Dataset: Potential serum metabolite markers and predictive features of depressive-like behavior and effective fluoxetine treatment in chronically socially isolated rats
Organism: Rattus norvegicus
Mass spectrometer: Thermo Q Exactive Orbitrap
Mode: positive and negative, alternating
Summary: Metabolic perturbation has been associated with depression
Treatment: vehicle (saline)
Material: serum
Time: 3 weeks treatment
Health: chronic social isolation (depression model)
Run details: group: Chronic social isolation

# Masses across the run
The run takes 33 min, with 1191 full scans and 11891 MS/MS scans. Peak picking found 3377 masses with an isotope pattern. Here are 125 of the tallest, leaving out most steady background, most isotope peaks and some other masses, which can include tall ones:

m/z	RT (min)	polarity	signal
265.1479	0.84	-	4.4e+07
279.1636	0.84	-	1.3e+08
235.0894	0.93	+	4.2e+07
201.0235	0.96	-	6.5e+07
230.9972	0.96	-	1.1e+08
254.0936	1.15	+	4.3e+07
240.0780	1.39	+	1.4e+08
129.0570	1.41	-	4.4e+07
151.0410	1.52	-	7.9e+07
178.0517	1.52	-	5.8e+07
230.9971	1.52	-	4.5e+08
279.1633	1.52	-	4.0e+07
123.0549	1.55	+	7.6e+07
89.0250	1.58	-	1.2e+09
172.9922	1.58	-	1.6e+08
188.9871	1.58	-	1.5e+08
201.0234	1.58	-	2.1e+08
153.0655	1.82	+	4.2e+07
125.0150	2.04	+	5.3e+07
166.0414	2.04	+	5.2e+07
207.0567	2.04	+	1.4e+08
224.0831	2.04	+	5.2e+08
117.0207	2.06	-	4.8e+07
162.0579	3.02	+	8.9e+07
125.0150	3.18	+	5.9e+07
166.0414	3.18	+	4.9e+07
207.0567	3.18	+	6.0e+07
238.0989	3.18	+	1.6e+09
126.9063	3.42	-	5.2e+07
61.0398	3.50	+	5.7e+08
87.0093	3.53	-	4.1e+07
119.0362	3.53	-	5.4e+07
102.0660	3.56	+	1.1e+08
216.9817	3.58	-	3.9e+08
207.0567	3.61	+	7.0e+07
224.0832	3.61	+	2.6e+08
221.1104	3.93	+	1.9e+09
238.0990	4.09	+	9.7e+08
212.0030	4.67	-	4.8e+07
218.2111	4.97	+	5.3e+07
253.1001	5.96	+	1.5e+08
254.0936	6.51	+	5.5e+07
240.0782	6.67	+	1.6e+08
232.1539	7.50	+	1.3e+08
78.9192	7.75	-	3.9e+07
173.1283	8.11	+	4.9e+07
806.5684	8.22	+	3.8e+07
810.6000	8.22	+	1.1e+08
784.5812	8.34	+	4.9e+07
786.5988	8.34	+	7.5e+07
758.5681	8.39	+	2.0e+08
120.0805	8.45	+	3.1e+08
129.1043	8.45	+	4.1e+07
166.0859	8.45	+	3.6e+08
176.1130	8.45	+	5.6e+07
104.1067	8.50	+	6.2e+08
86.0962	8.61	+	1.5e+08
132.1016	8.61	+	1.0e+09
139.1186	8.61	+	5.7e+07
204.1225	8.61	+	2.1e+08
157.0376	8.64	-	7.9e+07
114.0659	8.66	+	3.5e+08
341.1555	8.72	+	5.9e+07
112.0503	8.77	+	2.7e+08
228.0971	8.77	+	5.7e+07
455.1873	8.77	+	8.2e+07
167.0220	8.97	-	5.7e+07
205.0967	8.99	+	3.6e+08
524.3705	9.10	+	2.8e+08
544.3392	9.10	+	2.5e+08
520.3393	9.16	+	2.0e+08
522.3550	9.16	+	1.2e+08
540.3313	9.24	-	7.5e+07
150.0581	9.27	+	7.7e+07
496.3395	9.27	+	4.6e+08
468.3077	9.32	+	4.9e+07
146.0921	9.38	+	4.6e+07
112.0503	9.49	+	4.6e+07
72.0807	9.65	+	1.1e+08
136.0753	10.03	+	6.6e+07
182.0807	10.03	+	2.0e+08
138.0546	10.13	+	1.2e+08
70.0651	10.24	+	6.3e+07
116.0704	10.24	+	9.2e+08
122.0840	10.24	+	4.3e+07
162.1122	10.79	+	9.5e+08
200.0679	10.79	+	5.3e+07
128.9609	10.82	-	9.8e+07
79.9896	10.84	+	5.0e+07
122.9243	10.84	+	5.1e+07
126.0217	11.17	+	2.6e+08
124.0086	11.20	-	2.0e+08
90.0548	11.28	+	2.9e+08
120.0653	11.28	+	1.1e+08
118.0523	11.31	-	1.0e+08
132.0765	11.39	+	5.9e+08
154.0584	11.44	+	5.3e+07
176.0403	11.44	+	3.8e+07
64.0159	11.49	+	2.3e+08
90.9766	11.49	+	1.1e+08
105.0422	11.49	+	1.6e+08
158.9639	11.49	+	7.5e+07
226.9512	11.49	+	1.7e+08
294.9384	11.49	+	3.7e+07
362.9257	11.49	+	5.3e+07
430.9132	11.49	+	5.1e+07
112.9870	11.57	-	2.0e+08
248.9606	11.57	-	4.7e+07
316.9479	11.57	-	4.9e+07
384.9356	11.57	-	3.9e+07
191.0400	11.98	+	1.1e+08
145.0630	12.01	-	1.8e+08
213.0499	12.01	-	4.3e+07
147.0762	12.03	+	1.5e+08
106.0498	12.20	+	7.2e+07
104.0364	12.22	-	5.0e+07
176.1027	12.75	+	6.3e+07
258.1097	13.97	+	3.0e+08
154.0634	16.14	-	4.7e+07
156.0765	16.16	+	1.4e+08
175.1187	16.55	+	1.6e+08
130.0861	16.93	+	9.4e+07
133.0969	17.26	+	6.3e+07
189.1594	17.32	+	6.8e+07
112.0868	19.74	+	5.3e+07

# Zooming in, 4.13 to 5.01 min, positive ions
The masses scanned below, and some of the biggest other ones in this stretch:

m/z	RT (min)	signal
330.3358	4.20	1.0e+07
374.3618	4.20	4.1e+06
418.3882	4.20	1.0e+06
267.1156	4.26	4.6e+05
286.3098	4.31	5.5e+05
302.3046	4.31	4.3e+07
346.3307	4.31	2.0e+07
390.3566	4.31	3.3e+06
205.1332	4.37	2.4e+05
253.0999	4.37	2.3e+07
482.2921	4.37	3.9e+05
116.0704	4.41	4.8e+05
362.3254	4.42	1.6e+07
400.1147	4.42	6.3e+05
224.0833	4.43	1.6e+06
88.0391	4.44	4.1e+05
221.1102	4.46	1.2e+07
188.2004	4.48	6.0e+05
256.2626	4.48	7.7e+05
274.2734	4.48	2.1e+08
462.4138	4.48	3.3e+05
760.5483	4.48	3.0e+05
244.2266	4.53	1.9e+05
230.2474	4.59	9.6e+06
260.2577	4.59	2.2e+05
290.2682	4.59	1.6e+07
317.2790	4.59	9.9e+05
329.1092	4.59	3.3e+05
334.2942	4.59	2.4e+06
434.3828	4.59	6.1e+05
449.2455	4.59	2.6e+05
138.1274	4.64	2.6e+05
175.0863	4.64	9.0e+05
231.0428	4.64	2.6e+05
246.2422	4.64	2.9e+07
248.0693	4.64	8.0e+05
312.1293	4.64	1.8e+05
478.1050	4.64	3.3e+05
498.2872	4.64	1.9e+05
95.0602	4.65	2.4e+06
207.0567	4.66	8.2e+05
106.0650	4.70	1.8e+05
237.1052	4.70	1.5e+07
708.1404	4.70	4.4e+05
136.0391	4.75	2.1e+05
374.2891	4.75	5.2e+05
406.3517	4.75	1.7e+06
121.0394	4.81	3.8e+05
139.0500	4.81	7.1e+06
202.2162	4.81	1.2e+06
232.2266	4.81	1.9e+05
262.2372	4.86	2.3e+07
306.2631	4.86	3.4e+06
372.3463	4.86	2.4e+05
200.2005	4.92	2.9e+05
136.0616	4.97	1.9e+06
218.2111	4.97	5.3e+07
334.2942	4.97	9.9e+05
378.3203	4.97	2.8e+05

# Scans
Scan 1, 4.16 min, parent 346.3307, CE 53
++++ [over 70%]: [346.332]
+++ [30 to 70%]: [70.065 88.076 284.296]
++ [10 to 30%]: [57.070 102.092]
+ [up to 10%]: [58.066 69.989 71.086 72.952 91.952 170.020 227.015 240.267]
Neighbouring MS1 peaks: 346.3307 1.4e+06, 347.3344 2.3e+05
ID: Ion formula C20H44NO3+; adduct and structure open.
Peaks:
346.332 = C20H44NO3+ precursor
284.296 = C18H38NO+
102.092 = C5H12NO+
88.076 = C4H10NO+
71.086 = C5H11+
70.065 = C4H8N+
58.066 = C3H8N+
57.070 = C4H9+

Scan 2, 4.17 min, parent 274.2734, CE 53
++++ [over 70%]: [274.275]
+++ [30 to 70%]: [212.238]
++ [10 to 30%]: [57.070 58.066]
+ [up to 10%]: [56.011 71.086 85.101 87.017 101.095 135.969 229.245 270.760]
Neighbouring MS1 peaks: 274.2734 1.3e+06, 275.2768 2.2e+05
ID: C16H36NO2+; most likely C16H35NO2 as [M+H]+. No structure assigned.
Peaks:
274.275 = C16H36NO2+ precursor
212.238 = C14H30N+
85.101 = C6H13+
71.086 = C5H11+
58.066 = C3H8N+
57.070 = C4H9+
Structure candidates for C16H35NO2 [M+H]+, most likely first:
2-[2-(dodecylamino)ethoxy]ethanol, CCCCCCCCCCCCNCCOCCO, p=8%
Lauryldiethanolamine, CCCCCCCCCCCCN(CCO)CCO, p=5%
something else, p=87%

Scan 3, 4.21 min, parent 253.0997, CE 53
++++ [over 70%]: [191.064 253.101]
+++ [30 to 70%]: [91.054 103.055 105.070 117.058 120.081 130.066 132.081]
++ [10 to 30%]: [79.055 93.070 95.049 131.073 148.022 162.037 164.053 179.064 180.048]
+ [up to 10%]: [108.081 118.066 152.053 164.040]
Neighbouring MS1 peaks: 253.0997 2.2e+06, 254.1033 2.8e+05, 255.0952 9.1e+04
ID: C12H17N2O2S+; most likely C12H16N2O2S as [M+H]+. No structure assigned.
Peaks:
253.101 = C12H17N2O2S+ precursor
191.064 = C10H11N2S+
180.048 = C9H10NOS+
179.064 = C9H11N2S+
164.053 = C9H10NS+
164.040 = C8H8N2S+•
162.037 = C9H8NS+
152.053 = C8H10NS+
148.022 = C8H6NS+
132.081 = C9H10N+
131.073 = C9H9N+•
130.066 = C9H8N+
120.081 = C8H10N+
118.066 = C8H8N+
117.058 = C8H7N+•
108.081 = C7H10N+
105.070 = C8H9+
103.055 = C8H7+
95.049 = C6H7O+
93.070 = C7H9+
91.054 = C7H7+
79.055 = C6H7+

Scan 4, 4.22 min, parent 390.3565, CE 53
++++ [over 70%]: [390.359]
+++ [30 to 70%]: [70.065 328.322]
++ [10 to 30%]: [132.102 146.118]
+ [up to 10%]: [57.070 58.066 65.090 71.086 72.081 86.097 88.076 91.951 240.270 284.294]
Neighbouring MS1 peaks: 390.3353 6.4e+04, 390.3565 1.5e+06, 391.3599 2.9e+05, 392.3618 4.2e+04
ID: Ion formula C22H48NO4+; adduct and structure open. Class: Organonitrogen compounds.
Peaks:
390.359 = C22H48NO4+ precursor
328.322 = C20H42NO2+
240.270 = C16H34N+
146.118 = C7H16NO2+
132.102 = C6H14NO2+
88.076 = C4H10NO+
86.097 = C5H12N+
72.081 = C4H10N+
71.086 = C5H11+
70.065 = C4H8N+
58.066 = C3H8N+
57.070 = C4H9+

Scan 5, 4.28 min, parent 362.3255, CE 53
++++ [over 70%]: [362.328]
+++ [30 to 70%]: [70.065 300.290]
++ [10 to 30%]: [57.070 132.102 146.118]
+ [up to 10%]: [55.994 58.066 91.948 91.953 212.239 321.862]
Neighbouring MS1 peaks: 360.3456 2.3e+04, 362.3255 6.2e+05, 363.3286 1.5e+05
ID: Ion formula C20H44NO4+; adduct and structure open. Class: Organonitrogen compounds.
Peaks:
362.328 = C20H44NO4+ precursor
300.290 = C18H38NO2+
146.118 = C7H16NO2+
132.102 = C6H14NO2+
70.065 = C4H8N+
58.066 = C3H8N+
57.070 = C4H9+

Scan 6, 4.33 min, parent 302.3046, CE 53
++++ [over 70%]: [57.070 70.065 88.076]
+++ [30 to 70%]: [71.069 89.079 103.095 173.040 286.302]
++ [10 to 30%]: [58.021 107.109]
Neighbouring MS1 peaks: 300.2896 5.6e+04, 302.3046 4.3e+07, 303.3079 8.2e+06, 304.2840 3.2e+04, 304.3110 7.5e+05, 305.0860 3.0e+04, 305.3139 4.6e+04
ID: Ion formula C18H40NO2+; adduct and structure open.
Peaks:
88.076 = C4H10NO+
70.065 = C4H8N+
57.070 = C4H9+
Structure candidates, most likely first:
2,2'-(Tetradecylimino)diethanol, CCCCCCCCCCCCCCN(CCO)CCO as [M+H]+, p=17%
stearic acid, CCCCCCCCCCCCCCCCCC(=O)O as [M+NH4]+, p=6%
something else, p=77%

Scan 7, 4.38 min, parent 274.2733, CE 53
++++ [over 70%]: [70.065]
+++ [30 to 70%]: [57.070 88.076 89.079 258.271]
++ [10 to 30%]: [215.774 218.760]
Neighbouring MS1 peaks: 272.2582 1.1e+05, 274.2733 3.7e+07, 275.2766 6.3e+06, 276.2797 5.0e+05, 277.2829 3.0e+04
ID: Ion formula C16H36NO2+; adduct and structure open.
Peaks:
88.076 = C4H10NO+
70.065 = C4H8N+
57.070 = C4H9+
Structure candidates, most likely first:
Lauryldiethanolamine, CCCCCCCCCCCCN(CCO)CCO as [M+H]+, p=31%
2-[2-ethyldecyl(2-hydroxyethyl)amino]ethanol, CCCCCCCCC(CC)CN(CCO)CCO as [M+H]+, p=5%
Palmitic acid, CCCCCCCCCCCCCCCC(=O)O as [M+NH4]+, p=4%
something else, p=60%

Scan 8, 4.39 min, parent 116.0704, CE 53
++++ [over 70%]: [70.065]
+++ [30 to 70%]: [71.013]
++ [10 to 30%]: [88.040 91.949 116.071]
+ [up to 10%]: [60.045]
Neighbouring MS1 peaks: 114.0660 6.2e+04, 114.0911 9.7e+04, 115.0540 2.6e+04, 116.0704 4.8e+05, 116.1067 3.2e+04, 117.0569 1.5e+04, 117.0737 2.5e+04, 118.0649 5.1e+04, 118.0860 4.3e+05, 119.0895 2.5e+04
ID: C5H10NO2+; most likely C5H9NO2 as [M+H]+. No structure assigned. Class: Carboxylic acids and derivatives.
Peaks:
116.071 = C5H10NO2+ precursor
88.040 = C3H6NO2+
71.013 = C3H3O2+
70.065 = C4H8N+
60.045 = C2H6NO+
Structure candidates for C5H9NO2 [M+H]+, most likely first:
Proline, O=C(O)C1CCCN1, p=41%
something else, p=59%

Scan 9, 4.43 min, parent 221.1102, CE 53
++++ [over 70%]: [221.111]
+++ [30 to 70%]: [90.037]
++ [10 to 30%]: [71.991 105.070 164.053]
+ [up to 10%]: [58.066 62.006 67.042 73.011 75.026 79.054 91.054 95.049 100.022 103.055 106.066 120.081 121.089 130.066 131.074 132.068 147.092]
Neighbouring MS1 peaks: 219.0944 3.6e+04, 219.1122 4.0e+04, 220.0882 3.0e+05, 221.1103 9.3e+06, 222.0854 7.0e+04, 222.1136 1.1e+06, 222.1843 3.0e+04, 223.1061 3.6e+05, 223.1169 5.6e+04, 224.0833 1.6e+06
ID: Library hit: Xylazine; C12H16N2S; [M+H]+; C1CCSC(Nc2c(C)cccc2C)=N1. Class: Benzenoids / Benzene and substituted derivatives.
Peaks:
221.111 = C12H17N2S+ precursor
164.053 = C9H10NS+
147.092 = C9H11N2+
130.066 = C9H8N+
121.089 = C8H11N+•
120.081 = C8H10N+ from *Nc1c(C)cccc1C
106.066 = C7H8N+
105.070 = C8H9+ from *c1c(C)cccc1C
103.055 = C8H7+
100.022 = C4H6NS+ from *C1=NCCCS1
90.037 = C3H8NS+
75.026 = C3H7S+
73.011 = C3H5S+
71.991 = C2H2NS+
62.006 = CH4NS+
58.066 = C3H8N+

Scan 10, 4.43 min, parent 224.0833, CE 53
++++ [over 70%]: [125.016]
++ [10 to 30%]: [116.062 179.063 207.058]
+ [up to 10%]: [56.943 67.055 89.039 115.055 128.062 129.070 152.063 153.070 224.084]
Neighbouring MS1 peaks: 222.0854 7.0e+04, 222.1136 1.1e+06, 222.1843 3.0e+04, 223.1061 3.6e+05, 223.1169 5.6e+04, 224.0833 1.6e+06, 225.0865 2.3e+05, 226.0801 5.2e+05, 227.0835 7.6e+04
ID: Ion formula C12H15ClNO+; adduct and structure open. Class: Benzene and substituted derivatives.
Peaks:
224.084 = C12H15ClNO+ precursor
207.058 = C12H12ClO+
179.063 = C11H12Cl+
129.070 = C10H9+
125.016 = C7H6Cl+
116.062 = C9H8+•
115.055 = C9H7+
89.039 = C7H5+
67.055 = C5H7+

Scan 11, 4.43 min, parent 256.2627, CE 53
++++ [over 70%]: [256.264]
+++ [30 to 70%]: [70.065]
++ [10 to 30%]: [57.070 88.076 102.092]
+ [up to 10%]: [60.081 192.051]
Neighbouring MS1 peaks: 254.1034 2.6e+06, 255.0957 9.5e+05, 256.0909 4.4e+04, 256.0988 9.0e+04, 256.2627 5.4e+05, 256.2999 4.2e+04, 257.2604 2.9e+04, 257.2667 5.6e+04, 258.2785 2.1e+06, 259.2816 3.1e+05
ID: Ion formula C16H34NO+; adduct and structure open. Class: Organonitrogen compounds.
Peaks:
256.264 = C16H34NO+ precursor
102.092 = C5H12NO+
88.076 = C4H10NO+
70.065 = C4H8N+
60.081 = C3H10N+
57.070 = C4H9+

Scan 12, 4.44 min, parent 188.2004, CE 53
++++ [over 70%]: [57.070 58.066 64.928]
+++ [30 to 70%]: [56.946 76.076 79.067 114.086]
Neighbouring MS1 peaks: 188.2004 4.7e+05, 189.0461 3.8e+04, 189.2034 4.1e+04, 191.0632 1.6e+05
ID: C11H26NO+; most likely C11H25NO as [M+H]+. No structure assigned.
Peaks:
76.076 = C3H10NO+
58.066 = C3H8N+
57.070 = C4H9+
Structure candidates for C11H25NO [M+H]+, most likely first:
CCCCC(CC)COCCCN, p=37%
3-(octan-3-ylamino)propan-1-ol, CCCCCC(CC)NCCCO, p=7%
3-(Octyloxy)propan-1-amine, CCCCCCCCOCCCN, p=3%
something else, p=53%

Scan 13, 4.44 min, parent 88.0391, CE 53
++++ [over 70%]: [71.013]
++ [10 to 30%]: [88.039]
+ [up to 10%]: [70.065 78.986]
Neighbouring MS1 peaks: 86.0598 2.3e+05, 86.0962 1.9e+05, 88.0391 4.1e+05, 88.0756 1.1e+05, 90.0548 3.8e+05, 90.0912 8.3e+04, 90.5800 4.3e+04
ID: Ion formula C3H6NO2+; adduct and structure open.
Peaks:
88.039 = C3H6NO2+ precursor
71.013 = C3H3O2+

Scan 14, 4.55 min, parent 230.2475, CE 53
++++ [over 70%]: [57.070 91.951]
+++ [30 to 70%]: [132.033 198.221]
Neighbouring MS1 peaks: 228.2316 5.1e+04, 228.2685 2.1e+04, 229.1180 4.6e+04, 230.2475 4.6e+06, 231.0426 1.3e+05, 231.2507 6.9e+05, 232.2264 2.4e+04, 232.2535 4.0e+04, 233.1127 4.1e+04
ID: Ion formula C14H32NO+; adduct and structure open.
Peaks:
198.221 = C13H28N+
57.070 = C4H9+

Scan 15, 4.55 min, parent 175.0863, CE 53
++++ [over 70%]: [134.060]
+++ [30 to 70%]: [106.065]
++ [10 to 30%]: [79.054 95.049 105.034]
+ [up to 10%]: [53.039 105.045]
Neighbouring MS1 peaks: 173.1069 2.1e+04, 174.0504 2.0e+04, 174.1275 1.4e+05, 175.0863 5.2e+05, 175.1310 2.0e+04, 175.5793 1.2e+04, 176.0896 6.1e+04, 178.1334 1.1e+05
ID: Ion formula C10H11N2O+; adduct and structure open.
Peaks:
134.060 = C8H8NO+
106.065 = C7H8N+
105.045 = C6H5N2+
105.034 = C7H5O+
95.049 = C6H7O+
79.054 = C6H7+
53.039 = C4H5+

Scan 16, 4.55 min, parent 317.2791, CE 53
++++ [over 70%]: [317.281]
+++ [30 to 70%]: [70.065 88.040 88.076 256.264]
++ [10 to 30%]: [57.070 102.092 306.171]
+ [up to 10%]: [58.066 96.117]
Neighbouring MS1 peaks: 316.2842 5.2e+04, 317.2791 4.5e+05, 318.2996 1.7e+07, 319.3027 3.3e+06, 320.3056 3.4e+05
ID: C17H37N2O3+ fits the precursor's mass; [M+H]+ of C17H36N2O3. Structure not assigned.
Peaks:
317.281 = C17H37N2O3+ precursor
256.264 = C16H34NO+
102.092 = C5H12NO+
88.076 = C4H10NO+
88.040 = C3H6NO2+
70.065 = C4H8N+
58.066 = C3H8N+
57.070 = C4H9+

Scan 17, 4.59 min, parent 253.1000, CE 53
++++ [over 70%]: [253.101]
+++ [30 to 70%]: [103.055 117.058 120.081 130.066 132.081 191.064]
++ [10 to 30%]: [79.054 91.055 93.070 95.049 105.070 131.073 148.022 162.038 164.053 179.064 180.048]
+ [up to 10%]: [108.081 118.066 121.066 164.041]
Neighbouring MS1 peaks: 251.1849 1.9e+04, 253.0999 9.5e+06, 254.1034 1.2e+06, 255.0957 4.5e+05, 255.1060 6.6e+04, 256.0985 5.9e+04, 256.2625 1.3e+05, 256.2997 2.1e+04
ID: C12H17N2O2S+; most likely C12H16N2O2S as [M+H]+. No structure assigned.
Peaks:
253.101 = C12H17N2O2S+ precursor
191.064 = C10H11N2S+
180.048 = C9H10NOS+
179.064 = C9H11N2S+
164.053 = C9H10NS+
164.041 = C8H8N2S+•
162.038 = C9H8NS+
148.022 = C8H6NS+
132.081 = C9H10N+
131.073 = C9H9N+•
130.066 = C9H8N+
121.066 = C8H9O+
120.081 = C8H10N+
118.066 = C8H8N+
117.058 = C8H7N+•
108.081 = C7H10N+
105.070 = C8H9+
103.055 = C8H7+
95.049 = C6H7O+
93.070 = C7H9+
91.055 = C7H7+
79.054 = C6H7+

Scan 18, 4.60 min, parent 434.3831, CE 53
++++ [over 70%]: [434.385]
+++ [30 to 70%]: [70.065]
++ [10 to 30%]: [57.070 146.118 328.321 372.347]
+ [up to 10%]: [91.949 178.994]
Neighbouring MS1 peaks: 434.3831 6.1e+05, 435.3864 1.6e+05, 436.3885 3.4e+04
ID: Formula only (level 4): ion C24H52NO5+; adduct uncertain.
Peaks:
434.385 = C24H52NO5+ precursor
372.347 = C22H46NO3+
328.321 = C20H42NO2+
57.070 = C4H9+

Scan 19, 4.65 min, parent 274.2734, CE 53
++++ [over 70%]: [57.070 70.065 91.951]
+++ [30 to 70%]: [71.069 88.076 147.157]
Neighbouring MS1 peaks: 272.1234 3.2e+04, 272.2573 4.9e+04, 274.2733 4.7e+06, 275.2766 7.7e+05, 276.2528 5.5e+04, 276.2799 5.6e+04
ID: Ion formula C16H36NO2+; adduct and structure open.
Peaks:
57.070 = C4H9+

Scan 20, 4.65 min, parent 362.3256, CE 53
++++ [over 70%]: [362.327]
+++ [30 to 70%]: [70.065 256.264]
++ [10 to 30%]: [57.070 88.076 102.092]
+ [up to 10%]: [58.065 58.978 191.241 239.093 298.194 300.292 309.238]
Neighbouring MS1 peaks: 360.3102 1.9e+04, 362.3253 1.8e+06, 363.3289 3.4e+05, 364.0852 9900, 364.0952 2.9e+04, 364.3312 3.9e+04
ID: Ion formula C20H44NO4+; adduct and structure open. Class: Organonitrogen compounds.
Peaks:
362.327 = C20H44NO4+ precursor
300.292 = C18H38NO2+
256.264 = C16H34NO+
102.092 = C5H12NO+
88.076 = C4H10NO+
70.065 = C4H8N+
58.065 = C3H8N+
57.070 = C4H9+

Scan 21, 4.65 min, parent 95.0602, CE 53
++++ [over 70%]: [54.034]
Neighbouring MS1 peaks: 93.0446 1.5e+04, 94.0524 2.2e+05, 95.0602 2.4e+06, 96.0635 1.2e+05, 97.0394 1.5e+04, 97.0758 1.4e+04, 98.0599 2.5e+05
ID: Ion formula C5H7N2+; adduct and structure open. Possibly formed in the source.
Peaks:
54.034 = C3H4N+

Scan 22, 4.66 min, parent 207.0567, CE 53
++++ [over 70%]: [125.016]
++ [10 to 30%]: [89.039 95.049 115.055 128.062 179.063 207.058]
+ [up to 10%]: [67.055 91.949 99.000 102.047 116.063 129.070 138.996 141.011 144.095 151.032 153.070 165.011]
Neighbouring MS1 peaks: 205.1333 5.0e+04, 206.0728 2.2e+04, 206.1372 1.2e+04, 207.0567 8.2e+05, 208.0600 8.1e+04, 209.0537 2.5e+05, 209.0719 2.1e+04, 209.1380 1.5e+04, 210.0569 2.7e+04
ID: Ion formula C12H12ClO+; adduct and structure open.
Peaks:
207.058 = C12H12ClO+ precursor
179.063 = C11H12Cl+
165.011 = C9H6ClO+
153.070 = C12H9+
151.032 = C9H8Cl+
141.011 = C7H6ClO+
129.070 = C10H9+
128.062 = C10H8+•
125.016 = C7H6Cl+
115.055 = C9H7+
99.000 = C5H4Cl+
95.049 = C6H7O+
89.039 = C7H5+
67.055 = C5H7+

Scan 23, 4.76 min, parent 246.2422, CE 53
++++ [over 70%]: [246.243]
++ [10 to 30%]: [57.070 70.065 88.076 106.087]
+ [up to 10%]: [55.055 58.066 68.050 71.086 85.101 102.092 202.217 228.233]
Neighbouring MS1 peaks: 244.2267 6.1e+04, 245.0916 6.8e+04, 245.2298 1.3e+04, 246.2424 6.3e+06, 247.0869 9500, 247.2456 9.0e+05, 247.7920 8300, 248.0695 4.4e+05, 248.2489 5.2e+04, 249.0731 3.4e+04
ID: Ion formula C14H32NO2+; adduct and structure open.
Peaks:
246.243 = C14H32NO2+ precursor
228.233 = C14H30NO+
202.217 = C12H28NO+
85.101 = C6H13+
71.086 = C5H11+
57.070 = C4H9+
55.055 = C4H7+

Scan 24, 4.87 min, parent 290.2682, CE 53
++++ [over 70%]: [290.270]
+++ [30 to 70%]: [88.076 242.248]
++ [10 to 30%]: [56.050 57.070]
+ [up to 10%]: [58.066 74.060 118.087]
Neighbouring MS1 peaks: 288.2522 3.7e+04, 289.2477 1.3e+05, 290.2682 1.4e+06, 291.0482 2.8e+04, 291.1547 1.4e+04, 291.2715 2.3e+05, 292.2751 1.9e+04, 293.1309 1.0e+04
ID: Ion formula C16H36NO3+; adduct and structure open. Class: Organonitrogen compounds.
Peaks:
290.270 = C16H36NO3+ precursor
242.248 = C15H32NO+
118.087 = C5H12NO2+
88.076 = C4H10NO+
74.060 = C3H8NO+
58.066 = C3H8N+
57.070 = C4H9+
56.050 = C3H6N+

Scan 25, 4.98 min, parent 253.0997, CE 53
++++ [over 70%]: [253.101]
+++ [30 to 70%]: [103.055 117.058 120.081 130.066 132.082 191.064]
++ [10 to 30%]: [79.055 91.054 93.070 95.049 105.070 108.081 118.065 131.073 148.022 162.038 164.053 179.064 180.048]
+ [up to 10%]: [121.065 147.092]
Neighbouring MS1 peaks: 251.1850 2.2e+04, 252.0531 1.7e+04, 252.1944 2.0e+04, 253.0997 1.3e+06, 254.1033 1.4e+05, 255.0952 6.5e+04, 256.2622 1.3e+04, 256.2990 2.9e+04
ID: C12H17N2O2S+; most likely C12H16N2O2S as [M+H]+. No structure assigned.
Peaks:
253.101 = C12H17N2O2S+ precursor
191.064 = C10H11N2S+
180.048 = C9H10NOS+
179.064 = C9H11N2S+
164.053 = C9H10NS+
162.038 = C9H8NS+
148.022 = C8H6NS+
147.092 = C9H11N2+
132.082 = C9H10N+
131.073 = C9H9N+•
130.066 = C9H8N+
121.065 = C8H9O+
120.081 = C8H10N+
118.065 = C8H8N+
117.058 = C8H7N+•
108.081 = C7H10N+
105.070 = C8H9+
103.055 = C8H7+
95.049 = C6H7O+
93.070 = C7H9+
91.054 = C7H7+
79.055 = C6H7+

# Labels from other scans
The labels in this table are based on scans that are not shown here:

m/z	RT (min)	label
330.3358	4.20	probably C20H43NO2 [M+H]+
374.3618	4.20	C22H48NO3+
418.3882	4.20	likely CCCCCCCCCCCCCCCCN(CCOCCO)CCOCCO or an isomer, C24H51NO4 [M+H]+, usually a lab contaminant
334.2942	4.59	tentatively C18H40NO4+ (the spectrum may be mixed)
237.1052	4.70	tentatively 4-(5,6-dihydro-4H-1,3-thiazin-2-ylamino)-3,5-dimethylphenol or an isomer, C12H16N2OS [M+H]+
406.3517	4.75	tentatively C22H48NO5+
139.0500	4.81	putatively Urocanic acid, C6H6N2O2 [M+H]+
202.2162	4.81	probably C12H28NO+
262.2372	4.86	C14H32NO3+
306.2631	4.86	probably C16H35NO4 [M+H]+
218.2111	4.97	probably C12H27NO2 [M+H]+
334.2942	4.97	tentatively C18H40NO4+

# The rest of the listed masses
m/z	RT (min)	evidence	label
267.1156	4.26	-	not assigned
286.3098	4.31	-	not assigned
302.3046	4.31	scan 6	C18H40NO2+
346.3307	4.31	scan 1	C20H44NO3+
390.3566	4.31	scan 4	C22H48NO4+
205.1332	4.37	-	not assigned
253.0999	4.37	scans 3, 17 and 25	probably C12H16N2O2S [M+H]+
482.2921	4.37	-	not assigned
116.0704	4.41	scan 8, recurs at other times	probably C5H9NO2 [M+H]+ (perhaps background, or a peak's tail)
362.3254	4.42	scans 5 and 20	C20H44NO4+
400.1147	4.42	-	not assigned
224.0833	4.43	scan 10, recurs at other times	C12H15ClNO+ (perhaps background, or a peak's tail)
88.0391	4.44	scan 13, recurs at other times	C3H6NO2+ (perhaps background, or a peak's tail)
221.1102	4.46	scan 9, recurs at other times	putatively Xylazine, C12H16N2S [M+H]+ (perhaps background, or a peak's tail)
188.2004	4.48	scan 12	probably C11H25NO [M+H]+
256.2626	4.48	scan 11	C16H34NO+
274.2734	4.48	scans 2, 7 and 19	probably C16H35NO2 [M+H]+
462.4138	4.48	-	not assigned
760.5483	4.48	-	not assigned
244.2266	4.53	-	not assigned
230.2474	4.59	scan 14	C14H32NO+
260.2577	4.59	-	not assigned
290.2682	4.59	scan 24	C16H36NO3+
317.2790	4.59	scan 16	probably C17H36N2O3 [M+H]+
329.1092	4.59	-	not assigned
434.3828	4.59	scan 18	C24H52NO5+
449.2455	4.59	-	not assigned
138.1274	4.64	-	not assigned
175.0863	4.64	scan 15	C10H11N2O+
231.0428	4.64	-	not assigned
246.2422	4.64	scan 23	C14H32NO2+
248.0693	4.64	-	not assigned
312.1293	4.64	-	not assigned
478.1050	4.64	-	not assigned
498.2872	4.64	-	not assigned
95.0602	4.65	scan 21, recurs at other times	C5H7N2+ (perhaps background, or a peak's tail)
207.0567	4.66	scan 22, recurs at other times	C12H12ClO+ (perhaps background, or a peak's tail)
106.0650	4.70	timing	probably an in-source fragment of the molecule that gives 175.0863 (C10H11N2O+)
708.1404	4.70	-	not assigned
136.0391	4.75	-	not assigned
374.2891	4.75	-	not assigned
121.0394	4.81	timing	probably [M+H-H2O]+ of the molecule that gives 139.0500 (putatively Urocanic acid)
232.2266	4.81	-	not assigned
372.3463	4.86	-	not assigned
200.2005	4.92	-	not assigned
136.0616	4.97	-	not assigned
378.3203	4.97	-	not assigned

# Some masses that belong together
- At 4.81 min, 2 masses probably come from one molecule, putatively Urocanic acid (C6H6N2O2): 139.0500 [M+H]+ and 121.0394 [M+H-H2O]+.